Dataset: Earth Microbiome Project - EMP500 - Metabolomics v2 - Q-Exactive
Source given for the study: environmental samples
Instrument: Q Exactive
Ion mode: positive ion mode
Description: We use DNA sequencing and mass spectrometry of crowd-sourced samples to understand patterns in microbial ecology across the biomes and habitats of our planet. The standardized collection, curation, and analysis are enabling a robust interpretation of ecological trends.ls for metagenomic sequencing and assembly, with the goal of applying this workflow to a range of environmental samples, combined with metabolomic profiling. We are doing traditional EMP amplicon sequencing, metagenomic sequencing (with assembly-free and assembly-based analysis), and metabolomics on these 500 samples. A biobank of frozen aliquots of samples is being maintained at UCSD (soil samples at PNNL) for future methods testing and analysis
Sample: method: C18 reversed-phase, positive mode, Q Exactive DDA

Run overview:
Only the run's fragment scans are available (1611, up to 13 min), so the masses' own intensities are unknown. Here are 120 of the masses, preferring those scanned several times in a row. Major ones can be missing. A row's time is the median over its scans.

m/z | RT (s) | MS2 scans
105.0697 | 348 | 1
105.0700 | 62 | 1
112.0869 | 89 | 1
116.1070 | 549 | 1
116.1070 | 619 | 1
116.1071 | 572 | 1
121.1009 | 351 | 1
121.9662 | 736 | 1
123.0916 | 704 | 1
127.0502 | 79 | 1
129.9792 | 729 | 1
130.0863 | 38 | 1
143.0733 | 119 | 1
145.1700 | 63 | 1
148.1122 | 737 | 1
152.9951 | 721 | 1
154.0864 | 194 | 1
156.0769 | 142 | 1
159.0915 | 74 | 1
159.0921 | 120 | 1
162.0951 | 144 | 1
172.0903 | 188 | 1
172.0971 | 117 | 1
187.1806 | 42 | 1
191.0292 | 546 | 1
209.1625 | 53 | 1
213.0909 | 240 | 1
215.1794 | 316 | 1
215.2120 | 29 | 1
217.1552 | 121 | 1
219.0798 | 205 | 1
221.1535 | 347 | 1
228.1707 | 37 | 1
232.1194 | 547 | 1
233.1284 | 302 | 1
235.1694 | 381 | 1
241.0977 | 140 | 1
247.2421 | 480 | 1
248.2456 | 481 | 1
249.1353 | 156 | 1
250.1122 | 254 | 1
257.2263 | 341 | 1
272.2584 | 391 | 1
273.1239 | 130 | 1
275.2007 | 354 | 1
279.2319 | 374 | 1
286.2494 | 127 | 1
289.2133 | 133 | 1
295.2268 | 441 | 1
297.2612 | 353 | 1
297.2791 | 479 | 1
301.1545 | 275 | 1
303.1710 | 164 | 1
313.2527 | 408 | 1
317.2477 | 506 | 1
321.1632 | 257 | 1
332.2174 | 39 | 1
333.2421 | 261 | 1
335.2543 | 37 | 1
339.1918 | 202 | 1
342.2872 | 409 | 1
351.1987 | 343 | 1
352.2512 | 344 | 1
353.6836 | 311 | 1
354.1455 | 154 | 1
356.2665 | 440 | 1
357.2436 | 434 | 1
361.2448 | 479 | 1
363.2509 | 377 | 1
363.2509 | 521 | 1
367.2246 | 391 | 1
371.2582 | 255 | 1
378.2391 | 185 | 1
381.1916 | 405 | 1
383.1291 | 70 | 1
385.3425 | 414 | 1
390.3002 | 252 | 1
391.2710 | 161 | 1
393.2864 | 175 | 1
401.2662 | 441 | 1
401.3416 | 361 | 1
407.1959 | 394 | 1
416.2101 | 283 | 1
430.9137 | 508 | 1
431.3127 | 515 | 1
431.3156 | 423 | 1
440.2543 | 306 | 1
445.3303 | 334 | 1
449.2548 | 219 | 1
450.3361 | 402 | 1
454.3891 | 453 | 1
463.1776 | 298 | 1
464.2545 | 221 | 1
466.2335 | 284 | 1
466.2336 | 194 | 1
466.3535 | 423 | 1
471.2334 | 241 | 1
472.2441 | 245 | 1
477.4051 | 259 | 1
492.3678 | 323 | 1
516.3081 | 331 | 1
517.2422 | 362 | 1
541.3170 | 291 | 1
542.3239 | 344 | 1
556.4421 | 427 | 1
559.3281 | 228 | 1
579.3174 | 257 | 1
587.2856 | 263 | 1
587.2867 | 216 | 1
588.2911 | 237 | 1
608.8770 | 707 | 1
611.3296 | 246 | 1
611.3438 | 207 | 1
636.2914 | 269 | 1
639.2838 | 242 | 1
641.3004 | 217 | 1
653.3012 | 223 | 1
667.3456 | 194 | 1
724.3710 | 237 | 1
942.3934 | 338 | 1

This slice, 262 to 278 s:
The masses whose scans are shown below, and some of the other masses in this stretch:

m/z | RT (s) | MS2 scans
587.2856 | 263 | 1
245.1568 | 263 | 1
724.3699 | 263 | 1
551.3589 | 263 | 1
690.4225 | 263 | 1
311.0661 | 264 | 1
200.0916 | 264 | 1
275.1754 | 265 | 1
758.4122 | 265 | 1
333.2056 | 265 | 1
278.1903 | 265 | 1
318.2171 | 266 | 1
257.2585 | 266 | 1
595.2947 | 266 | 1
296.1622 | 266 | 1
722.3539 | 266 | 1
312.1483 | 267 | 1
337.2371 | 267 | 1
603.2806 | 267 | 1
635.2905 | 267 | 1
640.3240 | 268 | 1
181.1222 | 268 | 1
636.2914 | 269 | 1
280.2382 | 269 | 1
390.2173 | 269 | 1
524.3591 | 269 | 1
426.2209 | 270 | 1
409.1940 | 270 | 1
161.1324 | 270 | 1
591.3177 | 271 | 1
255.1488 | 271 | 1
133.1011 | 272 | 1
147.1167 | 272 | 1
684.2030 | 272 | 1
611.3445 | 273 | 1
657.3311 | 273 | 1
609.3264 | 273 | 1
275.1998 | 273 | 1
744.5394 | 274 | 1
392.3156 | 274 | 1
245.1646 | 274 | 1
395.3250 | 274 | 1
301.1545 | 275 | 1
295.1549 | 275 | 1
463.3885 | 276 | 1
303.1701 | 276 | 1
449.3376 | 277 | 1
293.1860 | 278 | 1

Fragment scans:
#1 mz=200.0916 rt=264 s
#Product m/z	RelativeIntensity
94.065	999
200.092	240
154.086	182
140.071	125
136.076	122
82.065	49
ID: Ion formula C9H14NO4+; adduct and structure open. Confidence 1.00.
Peaks:
- 82.065 C5H8N+
- 94.065 C6H8N+
- 136.076 C8H10NO+ (loss of CH2O2 + H2O)
- 140.071 C7H10NO2+ (loss of C2H4O2)
- 154.086 C8H12NO2+ (loss of CH2O2)
- 200.092 precursor

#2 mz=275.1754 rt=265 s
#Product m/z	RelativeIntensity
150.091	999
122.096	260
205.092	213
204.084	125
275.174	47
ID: Tentative composition C16H23N2O2+. A better scan would help confirm this. Confidence 0.71.
Peaks:
- 122.096 C8H12N+
- 150.091 C9H12NO+
- 275.174 precursor

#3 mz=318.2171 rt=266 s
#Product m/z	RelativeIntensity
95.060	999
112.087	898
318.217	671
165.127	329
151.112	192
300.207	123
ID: Losses from the precursor: H2O to 300.207. Candidate ion formulas, none certain: C18H28N3O2+ 0.87. If right, neutral C18H27N3O2, [M+H]+. Under C18H28N3O2+: fragments: 300.207 C18H26N3O+, 165.127 C11H17O+, 151.112 C10H15O+, 112.087 C5H10N3+, 95.060 C5H7N2+. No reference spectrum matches.

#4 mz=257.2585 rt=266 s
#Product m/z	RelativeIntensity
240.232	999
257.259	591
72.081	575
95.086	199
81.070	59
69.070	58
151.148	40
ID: Tentatively the lipid FA 11:0 amide of putrescine (C15H32N2O, [M+H]+). Confidence 0.75.
Peaks:
- 69.070 C5H9+
- 72.081 C4H10N+
- 81.070 C6H9+
- 95.086 C7H11+
- 240.232 C15H30NO+ (loss of NH3)
- 257.259 precursor

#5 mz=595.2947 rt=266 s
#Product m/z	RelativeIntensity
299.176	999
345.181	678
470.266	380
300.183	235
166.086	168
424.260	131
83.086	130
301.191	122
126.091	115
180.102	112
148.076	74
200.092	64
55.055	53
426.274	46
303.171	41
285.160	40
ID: Low-mass fragments fit 166.086 C9H12NO2+, 126.091 C7H12NO+, 83.086 C6H11+, 55.055 C4H7+. Candidate ion formulas, none certain: C32H43N4O5S+ 0.12. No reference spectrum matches.

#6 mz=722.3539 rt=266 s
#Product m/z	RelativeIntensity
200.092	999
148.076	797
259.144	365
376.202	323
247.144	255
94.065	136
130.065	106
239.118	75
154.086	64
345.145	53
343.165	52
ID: Low-mass fragments fit 154.086 C8H12NO2+, 130.065 C9H8N+, 94.065 C6H8N+. No formula scored well. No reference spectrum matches.

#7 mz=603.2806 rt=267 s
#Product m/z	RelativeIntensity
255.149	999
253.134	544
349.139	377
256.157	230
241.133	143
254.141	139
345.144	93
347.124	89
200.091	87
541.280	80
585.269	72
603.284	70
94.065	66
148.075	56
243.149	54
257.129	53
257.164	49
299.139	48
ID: Low-mass fragments fit 148.075 C9H10NO+, 94.065 C6H8N+. Candidate ion formulas, none certain: C33H39N4O7+ 0.10. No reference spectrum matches.

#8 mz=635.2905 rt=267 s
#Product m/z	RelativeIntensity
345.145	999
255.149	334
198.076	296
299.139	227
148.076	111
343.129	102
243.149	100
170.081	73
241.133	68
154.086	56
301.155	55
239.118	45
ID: Low-mass fragments fit 170.081 C8H12NO3+, 154.086 C8H12NO2+. No formula scored well. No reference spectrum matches.

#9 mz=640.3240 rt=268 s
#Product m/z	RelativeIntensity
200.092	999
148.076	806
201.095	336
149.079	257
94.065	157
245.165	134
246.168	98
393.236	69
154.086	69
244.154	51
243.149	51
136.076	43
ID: Tentatively the lipid PC 22:4;O2 (C30H52NO10P, [M+Na]+). A better scan would help confirm this. Confidence 0.53.
Peaks:
- 94.065 C6H8N+
- 136.076 C8H10NO+
- 148.076 C9H10NO+
- 154.086 C8H12NO2+
- 200.092 C9H14NO4+
- 244.154 C12H22NO4+

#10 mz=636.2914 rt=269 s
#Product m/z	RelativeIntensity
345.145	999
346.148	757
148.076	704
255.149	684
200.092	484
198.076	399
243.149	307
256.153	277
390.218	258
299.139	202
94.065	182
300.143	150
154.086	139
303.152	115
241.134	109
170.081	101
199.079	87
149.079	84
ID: Low-mass fragments fit 170.081 C8H12NO3+, 154.086 C8H12NO2+, 94.065 C6H8N+. No formula scored well. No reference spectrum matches.

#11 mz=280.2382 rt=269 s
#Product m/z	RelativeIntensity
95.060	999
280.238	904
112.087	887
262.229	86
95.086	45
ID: C16H30N3O+; most likely C16H29N3O as [M+H]+. No structure assigned. Confidence 0.99. Likely class: Fatty Acyls.
Peaks:
- 95.060 C5H7N2+
- 95.086 C7H11+
- 112.087 C5H10N3+
- 262.229 C16H28N3+ (loss of H2O)
- 280.238 precursor

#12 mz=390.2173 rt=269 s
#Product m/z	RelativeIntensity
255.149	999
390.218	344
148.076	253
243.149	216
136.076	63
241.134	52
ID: Ion formula C24H28N3O2+; adduct and structure open. Confidence 0.95.
Peaks:
- 136.076 C8H10NO+
- 148.076 C9H10NO+
- 241.134 C15H17N2O+
- 243.149 C15H19N2O+
- 255.149 C16H19N2O+
- 390.218 precursor

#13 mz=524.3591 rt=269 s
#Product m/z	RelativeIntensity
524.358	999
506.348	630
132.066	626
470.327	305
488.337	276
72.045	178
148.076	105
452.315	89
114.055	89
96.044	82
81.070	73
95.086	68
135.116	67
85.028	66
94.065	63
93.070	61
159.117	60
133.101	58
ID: C29H50NO7+; most likely C29H49NO7 as [M+H]+. No structure assigned. Confidence 0.81. Likely class: Steroids and steroid derivatives.
Peaks:
- 72.045 C3H6NO+
- 81.070 C6H9+
- 85.028 C4H5O2+
- 93.070 C7H9+
- 94.065 C6H8N+
- 95.086 C7H11+
- 96.044 C5H6NO+
- 114.055 C5H8NO2+
- 132.066 C5H10NO3+
- 133.101 C10H13+
- 135.116 C10H15+
- 148.076 C9H10NO+
- 159.117 C12H15+
- 452.315 C29H42NO3+
- 470.327 C29H44NO4+ (loss of 3 H2O)
- 488.337 C29H46NO5+ (loss of 2 H2O)
- 506.348 C29H48NO6+ (loss of H2O)
- 524.358 precursor

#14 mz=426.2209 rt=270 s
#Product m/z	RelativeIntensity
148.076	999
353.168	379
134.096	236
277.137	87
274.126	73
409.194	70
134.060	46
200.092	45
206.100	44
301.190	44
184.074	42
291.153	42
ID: Tentative composition C24H32N3O2S+. Confidence 0.53.
Peaks:
- 134.060 C8H8NO+
- 134.096 C9H12N+
- 148.076 C9H10NO+
- 206.100 C12H16NS+
- 274.126 C16H20NOS+
- 277.137 C15H21N2OS+
- 291.153 C16H23N2OS+
- 301.190 C18H25N2O2+
- 353.168 C21H25N2OS+ (loss of C3H7NO)
- 409.194 C24H29N2O2S+ (loss of NH3)

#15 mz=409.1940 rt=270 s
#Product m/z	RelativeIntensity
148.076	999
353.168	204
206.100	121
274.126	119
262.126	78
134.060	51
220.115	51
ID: Candidate ion formulas, none certain: C24H29N2O2S+ 0.13. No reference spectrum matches.

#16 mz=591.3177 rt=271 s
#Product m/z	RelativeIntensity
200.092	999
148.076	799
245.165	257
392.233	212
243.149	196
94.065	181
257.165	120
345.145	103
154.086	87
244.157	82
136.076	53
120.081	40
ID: C33H43N4O6+; most likely C33H42N4O6 as [M+H]+. No structure assigned. Confidence 0.71. Likely class: Tetrapyrroles and derivatives.
Peaks:
- 94.065 C6H8N+
- 120.081 C8H10N+
- 136.076 C8H10NO+
- 148.076 C9H10NO+
- 154.086 C8H12NO2+
- 200.092 C9H14NO4+
- 243.149 C15H19N2O+
- 245.165 C15H21N2O+
- 257.165 C16H21N2O+
- 345.145 C18H21N2O5+
- 392.233 C24H30N3O2+

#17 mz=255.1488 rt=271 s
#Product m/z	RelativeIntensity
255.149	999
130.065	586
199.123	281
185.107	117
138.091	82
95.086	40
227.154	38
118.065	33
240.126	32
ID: Ion formula C16H19N2O+; adduct and structure open. Confidence 0.99. Likely class: Indoles and derivatives.
Peaks:
- 95.086 C7H11+
- 118.065 C8H8N+
- 130.065 C9H8N+
- 138.091 C8H12NO+
- 185.107 C12H13N2+ (loss of C4H6O)
- 199.123 C13H15N2+ (loss of C3H4O)
- 227.154 C15H19N2+ (loss of CO)
- 255.149 precursor

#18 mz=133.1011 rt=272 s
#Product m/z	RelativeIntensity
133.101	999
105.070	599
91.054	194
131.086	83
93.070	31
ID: Ion formula C10H13+; adduct and structure open. Confidence 1.00.
Peaks:
- 91.054 C7H7+ (loss of C3H6)
- 93.070 C7H9+ (loss of C3H4)
- 105.070 C8H9+ (loss of C2H4)
- 133.101 precursor

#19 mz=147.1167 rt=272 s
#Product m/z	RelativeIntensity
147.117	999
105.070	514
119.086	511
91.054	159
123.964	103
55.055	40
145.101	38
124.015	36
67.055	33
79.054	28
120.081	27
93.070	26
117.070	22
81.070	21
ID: Ion formula C11H15+; adduct and structure open. Confidence 1.00.
Peaks:
- 55.055 C4H7+ (loss of C7H8)
- 67.055 C5H7+ (loss of C6H8)
- 79.054 C6H7+ (loss of C5H8)
- 81.070 C6H9+ (loss of C5H6)
- 91.054 C7H7+ (loss of C4H8)
- 93.070 C7H9+ (loss of C4H6)
- 105.070 C8H9+ (loss of C3H6)
- 117.070 C9H9+ (loss of C2H6)
- 119.086 C9H11+ (loss of C2H4)
- 147.117 precursor

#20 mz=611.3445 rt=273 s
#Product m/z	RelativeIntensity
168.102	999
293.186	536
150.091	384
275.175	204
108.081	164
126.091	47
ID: Tentative composition C33H47N4O7+. Confidence 0.85. Likely class: Tetrapyrroles and derivatives.
Peaks:
- 108.081 C7H10N+
- 126.091 C7H12NO+
- 150.091 C9H12NO+
- 168.102 C9H14NO2+
- 275.175 C16H23N2O2+
- 293.186 C16H25N2O3+

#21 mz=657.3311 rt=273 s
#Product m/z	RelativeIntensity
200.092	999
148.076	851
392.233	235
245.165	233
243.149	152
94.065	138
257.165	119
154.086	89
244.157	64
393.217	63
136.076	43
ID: Low-mass fragments fit 154.086 C8H12NO2+, 94.065 C6H8N+. No formula scored well. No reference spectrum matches.

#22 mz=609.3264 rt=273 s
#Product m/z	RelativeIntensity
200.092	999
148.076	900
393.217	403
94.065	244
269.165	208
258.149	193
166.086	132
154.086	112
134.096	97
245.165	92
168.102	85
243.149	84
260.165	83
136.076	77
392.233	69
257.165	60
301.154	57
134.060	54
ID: C33H45N4O7+; most likely C33H44N4O7 as [M+H]+. No structure assigned. A better scan would help confirm this. Confidence 0.75.
Peaks:
- 94.065 C6H8N+
- 134.060 C8H8NO+
- 134.096 C9H12N+
- 136.076 C8H10NO+
- 148.076 C9H10NO+
- 154.086 C8H12NO2+
- 166.086 C9H12NO2+
- 168.102 C9H14NO2+
- 200.092 C9H14NO4+
- 243.149 C15H19N2O+
- 245.165 C15H21N2O+
- 257.165 C16H21N2O+
- 258.149 C16H20NO2+
- 260.165 C16H22NO2+
- 269.165 C17H21N2O+
- 301.154 C17H21N2O3+
- 392.233 C24H30N3O2+
- 393.217 C24H29N2O3+

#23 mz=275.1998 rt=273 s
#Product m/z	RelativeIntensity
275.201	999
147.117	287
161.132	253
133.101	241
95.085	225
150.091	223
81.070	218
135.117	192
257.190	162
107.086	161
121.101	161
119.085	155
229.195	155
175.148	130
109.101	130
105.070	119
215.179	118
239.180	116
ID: Ion formula C18H27O2+; adduct and structure open. Confidence 1.00. Likely class: Fatty Acyls.
Peaks:
- 81.070 C6H9+
- 95.085 C7H11+
- 105.070 C8H9+
- 107.086 C8H11+
- 109.101 C8H13+
- 119.085 C9H11+
- 121.101 C9H13+
- 133.101 C10H13+
- 135.117 C10H15+
- 147.117 C11H15+
- 161.132 C12H17+
- 175.148 C13H19+
- 215.179 C16H23+ (loss of C2H4O2)
- 229.195 C17H25+ (loss of CH2O2)
- 239.180 C18H23+ (loss of 2 H2O)
- 257.190 C18H25O+ (loss of H2O)
- 275.201 precursor

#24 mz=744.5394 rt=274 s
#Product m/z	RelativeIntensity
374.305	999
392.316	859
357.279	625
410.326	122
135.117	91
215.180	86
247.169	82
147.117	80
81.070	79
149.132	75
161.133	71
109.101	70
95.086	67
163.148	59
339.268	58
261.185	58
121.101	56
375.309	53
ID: Low-mass fragments fit 163.148 C12H19+, 161.133 C12H17+, 149.132 C11H17+, 147.117 C11H15+, 135.117 C10H15+, 121.101 C9H13+, 109.101 C8H13+, 95.086 C7H11+, 81.070 C6H9+. Candidate ion formulas, none certain: C44H74NO8+ 0.22. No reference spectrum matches.

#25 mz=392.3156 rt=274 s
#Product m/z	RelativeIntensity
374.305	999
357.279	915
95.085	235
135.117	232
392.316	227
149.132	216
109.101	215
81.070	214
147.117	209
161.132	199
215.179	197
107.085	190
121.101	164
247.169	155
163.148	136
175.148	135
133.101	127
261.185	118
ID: Ion formula C24H42NO3+; adduct and structure open. Confidence 1.00. Likely class: Steroids and steroid derivatives.
Peaks:
- 81.070 C6H9+
- 95.085 C7H11+
- 107.085 C8H11+
- 109.101 C8H13+
- 121.101 C9H13+
- 133.101 C10H13+
- 135.117 C10H15+
- 147.117 C11H15+
- 149.132 C11H17+
- 161.132 C12H17+
- 163.148 C12H19+
- 175.148 C13H19+
- 215.179 C16H23+
- 247.169 C16H23O2+
- 261.185 C17H25O2+
- 357.279 C24H37O2+ (loss of H2O + NH3)
- 374.305 C24H40NO2+ (loss of H2O)
- 392.316 precursor

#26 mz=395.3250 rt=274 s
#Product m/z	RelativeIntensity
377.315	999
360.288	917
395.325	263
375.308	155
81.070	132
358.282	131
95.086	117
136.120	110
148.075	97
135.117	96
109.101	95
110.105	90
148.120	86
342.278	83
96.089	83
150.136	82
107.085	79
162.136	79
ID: Tentative composition C23H43N2O3+.

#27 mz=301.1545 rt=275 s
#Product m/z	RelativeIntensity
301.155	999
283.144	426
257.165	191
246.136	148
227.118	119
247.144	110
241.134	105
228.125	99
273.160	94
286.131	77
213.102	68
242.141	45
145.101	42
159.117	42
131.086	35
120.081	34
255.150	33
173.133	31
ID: Ion formula C17H21N2O3+; adduct and structure open. Possibly formed in the source. Confidence 1.00.
Peaks:
- 120.081 C8H10N+
- 131.086 C10H11+
- 145.101 C11H13+
- 159.117 C12H15+
- 173.133 C13H17+
- 213.102 C13H13N2O+ (loss of C4H8O2)
- 227.118 C14H15N2O+ (loss of C3H6O2)
- 228.125 C14H16N2O+•
- 241.134 C15H17N2O+ (loss of C2H4O2)
- 242.141 C15H18N2O+•
- 246.136 C14H18N2O2+•
- 247.144 C14H19N2O2+ (loss of C3H2O)
- 255.150 C16H19N2O+ (loss of CH2O2)
- 257.165 C16H21N2O+ (loss of CO2)
- 273.160 C16H21N2O2+ (loss of CO)
- 283.144 C17H19N2O2+ (loss of H2O)
- 286.131 C16H18N2O3+•
- 301.155 precursor

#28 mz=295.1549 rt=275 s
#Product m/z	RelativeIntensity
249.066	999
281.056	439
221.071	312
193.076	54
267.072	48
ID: Tentative composition C16H23O5+. A better scan would help confirm this. Much of the strong signal is not assigned to this ion.

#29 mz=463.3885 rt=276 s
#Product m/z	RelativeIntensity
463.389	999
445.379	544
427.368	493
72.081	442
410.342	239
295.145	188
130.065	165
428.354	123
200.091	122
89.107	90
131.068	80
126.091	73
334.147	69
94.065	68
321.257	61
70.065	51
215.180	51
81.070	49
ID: C28H51N2O3+; most likely C28H50N2O3 as [M+H]+. No structure assigned. Confidence 0.91. Likely class: Steroids and steroid derivatives.
Peaks:
- 70.065 C4H8N+
- 72.081 C4H10N+
- 81.070 C6H9+
- 89.107 C4H13N2+
- 94.065 C6H8N+
- 126.091 C7H12NO+
- 130.065 C9H8N+
- 215.180 C16H23+
- 410.342 C28H44NO+ (loss of 2 H2O + NH3)
- 427.368 C28H47N2O+ (loss of 2 H2O)
- 445.379 C28H49N2O2+ (loss of H2O)
- 463.389 precursor

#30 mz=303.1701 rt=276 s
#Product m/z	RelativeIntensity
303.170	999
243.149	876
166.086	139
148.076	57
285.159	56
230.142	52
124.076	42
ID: Ion formula C17H23N2O3+; adduct and structure open. Confidence 0.99. Likely class: Tetrapyrroles and derivatives.
Peaks:
- 124.076 C7H10NO+
- 148.076 C9H10NO+
- 166.086 C9H12NO2+
- 243.149 C15H19N2O+ (loss of C2H4O2)
- 285.159 C17H21N2O2+ (loss of H2O)
- 303.170 precursor

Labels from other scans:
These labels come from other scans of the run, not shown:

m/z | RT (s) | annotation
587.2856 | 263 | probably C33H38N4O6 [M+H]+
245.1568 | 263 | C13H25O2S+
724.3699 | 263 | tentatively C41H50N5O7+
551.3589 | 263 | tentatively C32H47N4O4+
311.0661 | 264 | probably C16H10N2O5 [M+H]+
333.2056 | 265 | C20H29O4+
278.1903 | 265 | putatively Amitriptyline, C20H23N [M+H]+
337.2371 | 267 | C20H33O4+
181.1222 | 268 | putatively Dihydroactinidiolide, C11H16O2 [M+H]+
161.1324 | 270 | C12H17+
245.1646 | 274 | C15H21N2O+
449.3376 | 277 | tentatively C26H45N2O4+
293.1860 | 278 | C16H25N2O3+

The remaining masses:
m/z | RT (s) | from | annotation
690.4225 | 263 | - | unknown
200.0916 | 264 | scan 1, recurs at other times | C9H14NO4+ (perhaps background, or a peak's tail)
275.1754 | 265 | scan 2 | tentatively C16H23N2O2+
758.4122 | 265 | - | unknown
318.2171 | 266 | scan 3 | unknown
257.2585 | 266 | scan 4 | tentatively FA 11:0 amide of putrescine, C15H32N2O [M+H]+
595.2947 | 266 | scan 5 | unknown
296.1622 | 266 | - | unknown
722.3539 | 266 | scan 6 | unknown
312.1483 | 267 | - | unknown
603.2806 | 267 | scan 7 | unknown
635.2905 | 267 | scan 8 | unknown
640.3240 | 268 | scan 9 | tentatively PC 22:4;O2, C30H52NO10P [M+Na]+
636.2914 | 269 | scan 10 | unknown
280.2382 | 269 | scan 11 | probably C16H29N3O [M+H]+
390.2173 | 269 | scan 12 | C24H28N3O2+
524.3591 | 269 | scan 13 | probably C29H49NO7 [M+H]+
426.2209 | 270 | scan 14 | tentatively C24H32N3O2S+
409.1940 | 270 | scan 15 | unknown
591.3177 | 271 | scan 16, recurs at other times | probably C33H42N4O6 [M+H]+ (perhaps background, or a peak's tail)
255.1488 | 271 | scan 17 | C16H19N2O+
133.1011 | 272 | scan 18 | C10H13+
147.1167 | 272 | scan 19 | C11H15+
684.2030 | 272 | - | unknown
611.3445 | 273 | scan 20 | tentatively C33H47N4O7+
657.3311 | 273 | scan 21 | unknown
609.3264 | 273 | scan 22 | probably C33H44N4O7 [M+H]+
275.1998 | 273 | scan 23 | C18H27O2+
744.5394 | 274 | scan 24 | unknown
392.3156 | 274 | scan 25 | C24H42NO3+
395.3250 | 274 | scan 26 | tentatively C23H43N2O3+
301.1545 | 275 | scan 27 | C17H21N2O3+
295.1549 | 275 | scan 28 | tentatively C16H23O5+ (the spectrum may be mixed)
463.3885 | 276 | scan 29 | probably C28H50N2O3 [M+H]+
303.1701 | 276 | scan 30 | C17H23N2O3+